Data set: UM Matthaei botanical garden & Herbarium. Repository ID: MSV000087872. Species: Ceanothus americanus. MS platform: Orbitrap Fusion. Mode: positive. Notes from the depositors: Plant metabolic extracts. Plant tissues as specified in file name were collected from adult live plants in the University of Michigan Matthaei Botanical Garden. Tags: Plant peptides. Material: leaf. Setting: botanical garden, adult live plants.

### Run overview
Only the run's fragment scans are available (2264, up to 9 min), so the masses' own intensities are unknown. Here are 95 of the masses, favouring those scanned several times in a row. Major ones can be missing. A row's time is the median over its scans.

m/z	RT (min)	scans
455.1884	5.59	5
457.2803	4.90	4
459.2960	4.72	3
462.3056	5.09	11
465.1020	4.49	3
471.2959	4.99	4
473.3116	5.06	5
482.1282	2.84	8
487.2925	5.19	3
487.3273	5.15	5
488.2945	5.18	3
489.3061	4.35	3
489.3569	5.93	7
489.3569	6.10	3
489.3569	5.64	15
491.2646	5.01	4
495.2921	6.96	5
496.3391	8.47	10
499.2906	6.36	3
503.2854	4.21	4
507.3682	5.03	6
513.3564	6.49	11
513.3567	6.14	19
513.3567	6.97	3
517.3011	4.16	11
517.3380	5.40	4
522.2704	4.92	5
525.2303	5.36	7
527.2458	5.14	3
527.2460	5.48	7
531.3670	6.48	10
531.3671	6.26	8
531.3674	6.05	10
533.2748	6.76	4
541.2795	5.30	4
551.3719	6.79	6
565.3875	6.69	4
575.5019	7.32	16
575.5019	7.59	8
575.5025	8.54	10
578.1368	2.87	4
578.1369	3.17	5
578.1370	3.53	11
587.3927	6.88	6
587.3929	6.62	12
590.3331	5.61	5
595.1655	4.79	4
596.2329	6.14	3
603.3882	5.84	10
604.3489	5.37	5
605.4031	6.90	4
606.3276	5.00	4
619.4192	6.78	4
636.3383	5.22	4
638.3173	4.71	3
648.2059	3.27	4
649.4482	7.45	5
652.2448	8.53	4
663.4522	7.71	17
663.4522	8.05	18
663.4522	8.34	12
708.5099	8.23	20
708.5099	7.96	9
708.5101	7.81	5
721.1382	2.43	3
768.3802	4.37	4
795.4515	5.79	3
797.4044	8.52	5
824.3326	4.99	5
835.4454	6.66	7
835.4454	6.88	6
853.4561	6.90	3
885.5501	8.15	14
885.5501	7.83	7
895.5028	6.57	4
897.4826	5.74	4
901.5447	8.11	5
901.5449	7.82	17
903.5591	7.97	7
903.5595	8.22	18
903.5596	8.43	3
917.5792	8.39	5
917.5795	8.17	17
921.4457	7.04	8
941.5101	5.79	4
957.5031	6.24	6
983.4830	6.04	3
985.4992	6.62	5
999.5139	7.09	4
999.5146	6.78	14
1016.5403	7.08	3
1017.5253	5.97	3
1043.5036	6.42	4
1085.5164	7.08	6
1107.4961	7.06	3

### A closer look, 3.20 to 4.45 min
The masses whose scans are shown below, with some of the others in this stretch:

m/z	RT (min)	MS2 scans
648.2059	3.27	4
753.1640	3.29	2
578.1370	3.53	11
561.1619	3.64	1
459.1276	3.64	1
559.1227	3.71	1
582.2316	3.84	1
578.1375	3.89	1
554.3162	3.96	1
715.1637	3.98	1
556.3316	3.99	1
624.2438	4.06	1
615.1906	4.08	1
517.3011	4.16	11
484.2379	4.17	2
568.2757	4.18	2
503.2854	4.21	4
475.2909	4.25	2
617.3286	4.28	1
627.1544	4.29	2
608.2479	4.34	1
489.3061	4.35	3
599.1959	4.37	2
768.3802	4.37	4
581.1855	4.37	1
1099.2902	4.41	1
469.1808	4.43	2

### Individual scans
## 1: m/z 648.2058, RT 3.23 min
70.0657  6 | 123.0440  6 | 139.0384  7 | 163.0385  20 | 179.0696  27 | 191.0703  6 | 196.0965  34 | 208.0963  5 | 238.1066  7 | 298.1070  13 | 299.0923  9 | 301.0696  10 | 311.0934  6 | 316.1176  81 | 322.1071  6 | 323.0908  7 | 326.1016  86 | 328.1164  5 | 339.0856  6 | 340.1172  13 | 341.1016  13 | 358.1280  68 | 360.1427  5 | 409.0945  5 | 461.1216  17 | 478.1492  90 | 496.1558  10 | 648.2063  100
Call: Likely formula C34H33NO12 ([M+H]+, ion C34H34NO12+).
Annotated peaks: 648.2063 C34H34NO12+ (precursor); 496.1558 C33H22NO4+; 478.1492 C26H24NO8+; 461.1216 C26H21O8+; 360.1427 C19H22NO6+; 358.1280 C19H20NO6+; 341.1016 C19H17O6+; 340.1172 C19H18NO5+; 339.0856 C19H15O6+; 326.1016 C18H16NO5+; 323.0908 C19H15O5+; 322.1071 C19H16NO4+; 316.1176 C17H18NO5+; 301.0696 C16H13O6+; 299.0923 C17H15O5+; 298.1070 C17H16NO4+; 238.1066 C12H16NO4+; 208.0963 C11H14NO3+; 196.0965 C10H14NO3+; 191.0703 C11H11O3+; 179.0696 C10H11O3+; 163.0385 C9H7O3+; 139.0384 C7H7O3+; 123.0440 C7H7O2+; 70.0657 C4H8N+

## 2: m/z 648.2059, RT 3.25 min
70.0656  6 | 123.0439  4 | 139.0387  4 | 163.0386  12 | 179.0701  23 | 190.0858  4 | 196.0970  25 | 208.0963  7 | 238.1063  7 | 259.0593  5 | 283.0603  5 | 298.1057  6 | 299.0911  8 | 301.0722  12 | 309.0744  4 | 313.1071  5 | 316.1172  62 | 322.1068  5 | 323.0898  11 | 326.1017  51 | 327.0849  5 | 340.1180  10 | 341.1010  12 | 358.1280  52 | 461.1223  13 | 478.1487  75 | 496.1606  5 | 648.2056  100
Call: Likely formula C34H33NO12 ([M+H]+, ion C34H34NO12+).
Annotated peaks: 648.2056 C34H34NO12+ (precursor); 496.1606 C26H26NO9+; 478.1487 C26H24NO8+; 461.1223 C26H21O8+; 358.1280 C19H20NO6+; 341.1010 C19H17O6+; 340.1180 C19H18NO5+; 327.0849 C18H15O6+; 326.1017 C18H16NO5+; 322.1068 C19H16NO4+; 316.1172 C17H18NO5+; 313.1071 C18H17O5+; 309.0744 C18H13O5+; 301.0722 C16H13O6+; 299.0911 C17H15O5+; 283.0603 C16H11O5+; 259.0593 C14H11O5+; 238.1063 C12H16NO4+; 208.0963 C11H14NO3+; 196.0970 C10H14NO3+; 190.0858 C11H12NO2+; 179.0701 C10H11O3+; 163.0386 C9H7O3+; 139.0387 C7H7O3+; 123.0439 C7H7O2+; 70.0656 C4H8N+

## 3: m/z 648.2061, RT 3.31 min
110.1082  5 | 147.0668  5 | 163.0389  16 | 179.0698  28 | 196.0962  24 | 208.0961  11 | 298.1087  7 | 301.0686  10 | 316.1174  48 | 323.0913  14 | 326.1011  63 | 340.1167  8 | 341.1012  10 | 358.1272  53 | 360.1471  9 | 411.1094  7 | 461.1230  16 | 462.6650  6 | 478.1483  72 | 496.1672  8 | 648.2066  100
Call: Likely formula C34H33NO12 ([M+H]+, ion C34H34NO12+).
Annotated peaks: 648.2066 C34H34NO12+ (precursor); 478.1483 C26H24NO8+; 461.1230 C26H21O8+; 411.1094 C22H19O8+; 358.1272 C19H20NO6+; 341.1012 C19H17O6+; 340.1167 C19H18NO5+; 326.1011 C18H16NO5+; 323.0913 C19H15O5+; 316.1174 C17H18NO5+; 298.1087 C17H16NO4+; 208.0961 C11H14NO3+; 196.0962 C10H14NO3+; 179.0698 C10H11O3+; 163.0389 C9H7O3+

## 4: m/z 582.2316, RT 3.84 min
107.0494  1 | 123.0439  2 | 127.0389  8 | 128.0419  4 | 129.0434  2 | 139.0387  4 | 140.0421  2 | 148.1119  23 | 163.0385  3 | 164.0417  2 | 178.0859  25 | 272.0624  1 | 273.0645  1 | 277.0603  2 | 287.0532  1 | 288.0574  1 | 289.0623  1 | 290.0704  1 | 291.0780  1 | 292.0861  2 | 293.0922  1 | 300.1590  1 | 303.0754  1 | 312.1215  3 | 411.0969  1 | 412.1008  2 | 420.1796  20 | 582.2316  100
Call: [M+H]+ of C31H35NO10; a weak lead is COc1cc2c(cc1O)CCN1C(Cc3ccc(O)cc3)c3cc(OC4OC(CO)C(O)C(O)C4O)c(O)cc3CC21 or something close to it. Class: Protoberberine alkaloids and derivatives.
Annotated peaks: 582.2316 C31H36NO10+ (precursor); 420.1796 C25H26NO5+; 312.1215 C15H20O7+•; 178.0859 C10H12NO2+; 163.0385 C9H7O3+; 148.1119 C10H14N+; 139.0387 C7H7O3+; 127.0389 C6H7O3+; 123.0439 C7H7O2+

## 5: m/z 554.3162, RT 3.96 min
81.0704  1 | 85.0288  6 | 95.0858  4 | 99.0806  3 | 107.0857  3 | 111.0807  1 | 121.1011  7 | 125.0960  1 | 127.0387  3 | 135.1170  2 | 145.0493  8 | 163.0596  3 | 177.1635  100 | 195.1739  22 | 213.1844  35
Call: Likely formula C25H44O12 ([M+NH4]+, ion C25H48NO12+).
Annotated peaks: 213.1844 C13H25O2+; 195.1739 C13H23O+; 177.1635 C13H21+; 145.0493 C6H9O4+; 121.1011 C9H13+; 85.0288 C4H5O2+

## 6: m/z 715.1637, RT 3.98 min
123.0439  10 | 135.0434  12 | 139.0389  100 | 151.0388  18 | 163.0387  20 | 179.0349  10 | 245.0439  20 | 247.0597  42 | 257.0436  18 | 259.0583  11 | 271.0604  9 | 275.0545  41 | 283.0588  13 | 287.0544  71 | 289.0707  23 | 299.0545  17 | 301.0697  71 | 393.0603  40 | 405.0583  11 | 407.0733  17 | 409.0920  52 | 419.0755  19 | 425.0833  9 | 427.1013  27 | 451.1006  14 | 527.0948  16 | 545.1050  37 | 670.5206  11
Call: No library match. Ranked ion formulas (unconfirmed): C30H36O18P+ 0.40.

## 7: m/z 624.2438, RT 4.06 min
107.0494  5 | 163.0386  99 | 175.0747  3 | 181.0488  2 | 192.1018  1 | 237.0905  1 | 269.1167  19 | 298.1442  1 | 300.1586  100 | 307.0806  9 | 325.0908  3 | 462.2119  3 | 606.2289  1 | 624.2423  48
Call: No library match. Ranked ion formulas (unconfirmed): C33H38NO11+ 0.47; C26H43NO14P+ 0.12. By mass alone: 107.0494 C7H7O+.

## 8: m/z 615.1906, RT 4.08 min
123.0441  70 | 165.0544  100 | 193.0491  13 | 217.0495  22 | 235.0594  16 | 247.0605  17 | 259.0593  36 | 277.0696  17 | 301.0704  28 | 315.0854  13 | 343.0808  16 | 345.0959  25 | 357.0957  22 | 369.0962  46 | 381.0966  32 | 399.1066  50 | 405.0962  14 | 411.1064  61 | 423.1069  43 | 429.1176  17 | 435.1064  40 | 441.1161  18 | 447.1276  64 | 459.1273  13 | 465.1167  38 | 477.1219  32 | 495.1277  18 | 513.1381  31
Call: Likely formula C27H34O16 ([M+H]+, ion C27H35O16+).
Structure candidates for C27H34O16 [M+H]+, most likely first: O=C(CCc1ccc(O)c(O)c1)c1c(O)c(C2OC(CO)C(O)C(O)C2O)c(O)c(C2OC(CO)C(O)C(O)C2O)c1O (in silico) 13%; OCC1OC(c2c(O)c3c(c(C4OC(CO)C(O)C(O)C4O)c2O)OC(c2ccc(O)c(O)c2)C(O)C3)C(O)C(O)C1O 10%; none of these 77%
Annotated peaks: 513.1381 C26H25O11+; 495.1277 C26H23O10+; 477.1219 C19H25O14+; 465.1167 C25H21O9+; 447.1276 C22H23O10+; 435.1064 C24H19O8+; 357.0957 C19H17O7+; 345.0959 C18H17O7+; 343.0808 C18H15O7+; 315.0854 C17H15O6+; 301.0704 C16H13O6+; 277.0696 C14H13O6+; 259.0593 C14H11O5+; 247.0605 C13H11O5+; 235.0594 C12H11O5+; 217.0495 C12H9O4+; 193.0491 C10H9O4+; 165.0544 C9H9O3+; 123.0441 C7H7O2+

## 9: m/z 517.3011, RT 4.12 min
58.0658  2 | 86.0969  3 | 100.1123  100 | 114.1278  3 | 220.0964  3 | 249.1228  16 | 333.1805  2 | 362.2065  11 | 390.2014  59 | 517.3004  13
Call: Best ion formula, uncertain: C27H41N4O6+.
Annotated peaks: 517.3004 C27H41N4O6+ (precursor); 390.2014 C20H28N3O5+; 362.2065 C19H28N3O4+; 249.1228 C13H17N2O3+; 100.1123 C6H14N+

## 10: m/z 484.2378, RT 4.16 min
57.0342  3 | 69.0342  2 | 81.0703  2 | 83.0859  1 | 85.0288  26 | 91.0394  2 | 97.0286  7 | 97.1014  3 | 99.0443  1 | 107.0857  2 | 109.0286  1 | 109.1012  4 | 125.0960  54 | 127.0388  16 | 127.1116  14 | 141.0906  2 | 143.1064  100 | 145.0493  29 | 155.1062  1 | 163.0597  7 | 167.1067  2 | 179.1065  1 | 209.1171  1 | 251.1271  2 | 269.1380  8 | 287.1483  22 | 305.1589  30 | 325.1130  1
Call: Likely formula C20H34O12 ([M+NH4]+, ion C20H38NO12+).
Annotated peaks: 305.1589 C14H25O7+; 287.1483 C14H23O6+; 163.0597 C6H11O5+; 145.0493 C6H9O4+; 143.1064 C8H15O2+; 127.1116 C8H15O+; 127.0388 C6H7O3+; 125.0960 C8H13O+; 109.1012 C8H13+; 97.0286 C5H5O2+; 85.0288 C4H5O2+

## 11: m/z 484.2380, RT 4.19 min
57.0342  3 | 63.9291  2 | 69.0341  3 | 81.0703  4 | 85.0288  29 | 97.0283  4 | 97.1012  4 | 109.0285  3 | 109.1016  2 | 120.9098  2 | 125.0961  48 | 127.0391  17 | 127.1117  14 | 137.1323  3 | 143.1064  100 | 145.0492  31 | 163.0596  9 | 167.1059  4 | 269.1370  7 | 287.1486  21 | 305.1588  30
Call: Likely formula C20H34O12 ([M+NH4]+, ion C20H38NO12+).
Annotated peaks: 305.1588 C14H25O7+; 287.1486 C14H23O6+; 163.0596 C6H11O5+; 145.0492 C6H9O4+; 143.1064 C8H15O2+; 127.1117 C8H15O+; 127.0391 C6H7O3+; 125.0961 C8H13O+; 97.0283 C5H5O2+; 85.0288 C4H5O2+

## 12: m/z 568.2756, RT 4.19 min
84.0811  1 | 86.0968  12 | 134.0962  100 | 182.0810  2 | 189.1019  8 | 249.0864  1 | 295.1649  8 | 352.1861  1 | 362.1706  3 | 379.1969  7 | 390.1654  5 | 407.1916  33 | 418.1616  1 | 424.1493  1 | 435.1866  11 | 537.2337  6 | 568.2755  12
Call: Best ion formula, uncertain: C28H42NO11+. Another ion of the same compound would help confirm this.
Annotated peaks: 568.2755 C28H42NO11+ (precursor); 537.2337 C27H37O11+; 435.1866 C19H31O11+; 407.1916 C18H31O10+; 379.1969 C17H31O9+; 134.0962 C9H12N+; 86.0968 C5H12N+

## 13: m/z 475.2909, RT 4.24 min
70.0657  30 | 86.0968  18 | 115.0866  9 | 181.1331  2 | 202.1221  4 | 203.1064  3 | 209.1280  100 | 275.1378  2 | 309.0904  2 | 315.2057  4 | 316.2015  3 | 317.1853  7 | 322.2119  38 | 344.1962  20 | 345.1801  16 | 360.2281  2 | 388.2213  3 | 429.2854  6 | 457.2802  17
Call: Best ion formula, uncertain: C25H39N4O5+.
Annotated peaks: 457.2802 C25H37N4O4+; 429.2854 C24H37N4O3+; 345.1801 C19H25N2O4+; 344.1962 C19H26N3O3+; 322.2119 C17H28N3O3+; 317.1853 C18H25N2O3+; 209.1280 C11H17N2O2+; 202.1221 C13H16NO+; 115.0866 C5H11N2O+; 86.0968 C5H12N+; 70.0657 C4H8N+

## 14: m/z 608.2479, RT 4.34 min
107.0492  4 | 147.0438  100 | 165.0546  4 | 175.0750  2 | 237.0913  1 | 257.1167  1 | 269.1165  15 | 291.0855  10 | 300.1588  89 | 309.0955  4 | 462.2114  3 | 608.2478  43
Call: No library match. Ranked ion formulas (unconfirmed): C33H38NO10+ 0.22; C31H39NNaO10+ 0.18.

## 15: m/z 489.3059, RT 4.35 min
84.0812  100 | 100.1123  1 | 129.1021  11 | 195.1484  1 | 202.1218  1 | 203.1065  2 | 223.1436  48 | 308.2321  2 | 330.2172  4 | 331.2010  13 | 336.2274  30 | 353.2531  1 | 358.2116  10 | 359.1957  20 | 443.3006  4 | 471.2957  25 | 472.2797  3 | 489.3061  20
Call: Likely formula C26H40N4O5 ([M+H]+, ion C26H41N4O5+). Class: Carboxylic acids and derivatives.
Structure candidates for C26H40N4O5 [M+H]+, most likely first: CC(C)CC1NC(=O)C(NC(=O)C2CCCN2C)C(C(C)C)Oc2ccc(cc2)C(O)CNC1=O (in silico) 9%; CCC(C)C1NC(=O)C(NC(=O)C(N)C(C)(O)CC)C(C(C)C)Oc2ccc(cc2)C=CNC1=O (in silico) 3%; none of these 88%
Annotated peaks: 489.3061 C26H41N4O5+ (precursor); 471.2957 C26H39N4O4+; 443.3006 C25H39N4O3+; 359.1957 C20H27N2O4+; 358.2116 C20H28N3O3+; 336.2274 C18H30N3O3+; 331.2010 C19H27N2O3+; 330.2172 C19H28N3O2+; 223.1436 C12H19N2O2+; 129.1021 C6H13N2O+; 84.0812 C5H10N+

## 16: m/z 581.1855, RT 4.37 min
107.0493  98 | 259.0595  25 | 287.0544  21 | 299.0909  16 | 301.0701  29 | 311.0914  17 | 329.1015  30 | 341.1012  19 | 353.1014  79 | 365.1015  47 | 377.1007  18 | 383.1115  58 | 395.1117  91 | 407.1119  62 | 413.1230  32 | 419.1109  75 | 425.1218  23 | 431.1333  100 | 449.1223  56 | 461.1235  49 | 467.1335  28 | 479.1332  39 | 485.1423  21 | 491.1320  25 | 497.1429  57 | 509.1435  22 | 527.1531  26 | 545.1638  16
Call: Level 3: related to the [M+H-H2O]+ ion of 1-[2,4,6-Trihydroxy-3,5-bis(beta-D-glucopyranosyl)phenyl]-3-phenyl-1-propanone, O=C(CCc1ccccc1)c1c(O)c(C2OC(CO)C(O)C(O)C2O)c(O)c(C2OC(CO)C(O)C(O)C2O)c1O, with +O (+15.9949 Da). That gives C27H33O14+. Treat the relationship as a lead only.
Annotated peaks: 527.1531 C27H27O11+; 509.1435 C27H25O10+; 497.1429 C26H25O10+; 491.1320 C27H23O9+; 485.1423 C25H25O10+; 479.1332 C26H23O9+; 467.1335 C25H23O9+; 461.1235 C26H21O8+; 449.1223 C25H21O8+; 431.1333 C22H23O9+; 419.1109 C24H19O7+; 413.1230 C22H21O8+; 383.1115 C21H19O7+; 353.1014 C20H17O6+; 341.1012 C19H17O6+; 329.1015 C18H17O6+; 311.0914 C18H15O5+; 299.0909 C17H15O5+; 287.0544 C15H11O6+; 107.0493 C7H7O+

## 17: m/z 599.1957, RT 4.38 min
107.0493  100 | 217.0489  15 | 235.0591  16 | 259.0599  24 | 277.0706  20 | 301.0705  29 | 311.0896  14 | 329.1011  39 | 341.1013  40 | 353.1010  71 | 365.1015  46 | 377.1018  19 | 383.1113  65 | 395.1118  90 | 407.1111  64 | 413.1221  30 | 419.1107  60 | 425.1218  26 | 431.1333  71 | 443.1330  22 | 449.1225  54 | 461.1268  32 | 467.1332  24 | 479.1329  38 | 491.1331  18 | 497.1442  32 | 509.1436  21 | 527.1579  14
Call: [M+H]+ of C27H34O15, probably Phloretin + C-Hex, C-Hex, O=C(CCc1ccc(O)cc1)c1c(O)c(C2OC(CO)C(O)C(O)C2O)c(O)c(C2OC(CO)C(O)C(O)C2O)c1O. Class: Linear 1,3-diarylpropanoids.
Structure candidates for C27H34O15 [M+H]+, most likely first: Phloretin + C-Hex, C-Hex, O=C(CCc1ccc(O)cc1)c1c(O)c(C2OC(CO)C(O)C(O)C2O)c(O)c(C2OC(CO)C(O)C(O)C2O)c1O 75%; O=C(CCc1cc(C2OC(CO)C(O)C(O)C2O)c(O)c(C2OC(CO)C(O)C(O)C2O)c1)c1c(O)cc(O)cc1O 4%; none of these 21%
Annotated peaks: 527.1579 C27H27O11+; 509.1436 C27H25O10+; 497.1442 C26H25O10+; 479.1329 C26H23O9+; 467.1332 C25H23O9+; 449.1225 C25H21O8+; 431.1333 C22H23O9+; 419.1107 C24H19O7+; 341.1013 C19H17O6+; 329.1011 C18H17O6+; 301.0705 C16H13O6+; 277.0706 C14H13O6+; 259.0599 C14H11O5+; 235.0591 C12H11O5+; 217.0489 C12H9O4+; 107.0493 C7H7O+ hydroxybenzyl

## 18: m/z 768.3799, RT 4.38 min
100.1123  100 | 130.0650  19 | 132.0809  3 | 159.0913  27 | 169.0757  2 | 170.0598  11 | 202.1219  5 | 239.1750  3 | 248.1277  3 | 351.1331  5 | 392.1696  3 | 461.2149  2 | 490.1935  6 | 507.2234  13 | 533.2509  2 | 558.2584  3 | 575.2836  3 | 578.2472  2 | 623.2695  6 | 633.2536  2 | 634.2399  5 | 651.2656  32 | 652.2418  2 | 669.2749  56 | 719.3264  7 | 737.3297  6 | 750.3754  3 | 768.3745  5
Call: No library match. No formula scored well. By mass alone: 159.0913 C10H11N2+, 130.0650 C9H8N+, 100.1123 C6H14N+.

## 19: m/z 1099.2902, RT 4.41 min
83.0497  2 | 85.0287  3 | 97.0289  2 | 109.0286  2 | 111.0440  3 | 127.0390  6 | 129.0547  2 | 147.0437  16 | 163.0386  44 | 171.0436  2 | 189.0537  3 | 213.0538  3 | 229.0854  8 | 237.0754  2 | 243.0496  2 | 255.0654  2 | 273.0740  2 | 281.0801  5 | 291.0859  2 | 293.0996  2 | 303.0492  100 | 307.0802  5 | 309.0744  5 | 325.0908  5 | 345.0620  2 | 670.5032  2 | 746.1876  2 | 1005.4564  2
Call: Best ion formula, uncertain: C51H55O27+.
Structure candidates for C51H54O27 [M+H]+, most likely first: COc1cc(C(=O)OC2C(O)C(C)OC(OCC3OC(Oc4c(-c5ccc(O)c(O)c5)oc5cc(O)cc(O)c5c4=O)C(OC4OC(CO)C(O)C(O)C4O)C(O)C3O)C2OC(=O)C=Cc2ccc(O)cc2)cc(OC)c1O (in silico) 10%; none of these 90%
Annotated peaks: 325.0908 C15H17O8+; 309.0744 C18H13O5+; 307.0802 C15H15O7+; 303.0492 C15H11O7+; 281.0801 C17H13O4+; 229.0854 C14H13O3+; 163.0386 C9H7O3+; 147.0437 C9H7O2+; 127.0390 C6H7O3+

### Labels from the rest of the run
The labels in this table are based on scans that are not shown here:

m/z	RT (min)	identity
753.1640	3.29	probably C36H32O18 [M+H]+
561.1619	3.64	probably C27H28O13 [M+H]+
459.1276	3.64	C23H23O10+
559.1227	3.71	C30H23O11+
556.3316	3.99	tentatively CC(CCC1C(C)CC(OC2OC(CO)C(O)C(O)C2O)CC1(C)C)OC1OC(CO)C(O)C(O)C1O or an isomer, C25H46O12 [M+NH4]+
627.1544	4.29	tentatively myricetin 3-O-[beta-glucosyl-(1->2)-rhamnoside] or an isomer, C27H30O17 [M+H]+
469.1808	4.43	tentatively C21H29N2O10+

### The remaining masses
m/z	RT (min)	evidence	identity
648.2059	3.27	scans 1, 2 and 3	probably C34H33NO12 [M+H]+
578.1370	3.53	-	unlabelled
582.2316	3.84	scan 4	tentatively COc1cc2c(cc1O)CCN1C(Cc3ccc(O)cc3)c3cc(OC4OC(CO)C(O)C(O)C4O)c(O)cc3CC21 or an isomer, C31H35NO10 [M+H]+
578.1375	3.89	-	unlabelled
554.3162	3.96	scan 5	probably C25H44O12 [M+NH4]+
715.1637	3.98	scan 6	unlabelled
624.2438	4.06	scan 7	unlabelled
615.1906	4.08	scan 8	probably C27H34O16 [M+H]+
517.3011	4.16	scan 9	tentatively C27H41N4O6+
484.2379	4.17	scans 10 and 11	probably C20H34O12 [M+NH4]+
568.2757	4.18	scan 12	tentatively C28H42NO11+
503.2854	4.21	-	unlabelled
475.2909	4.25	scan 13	tentatively C25H39N4O5+
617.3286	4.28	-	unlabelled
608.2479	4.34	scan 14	unlabelled
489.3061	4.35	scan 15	probably C26H40N4O5 [M+H]+
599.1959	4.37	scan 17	likely Phloretin + C-Hex, C-Hex, C27H34O15 [M+H]+
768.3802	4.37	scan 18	unlabelled
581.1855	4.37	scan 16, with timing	probably [M+H-H2O]+ of the molecule that gives 599.1959 (likely Phloretin + C-Hex, C-Hex)
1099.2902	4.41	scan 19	tentatively C51H55O27+

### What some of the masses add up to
- At 4.37 min, 2 masses probably come from one molecule, likely Phloretin + C-Hex, C-Hex (C27H34O15): 599.1959 [M+H]+ and 581.1855 [M+H-H2O]+.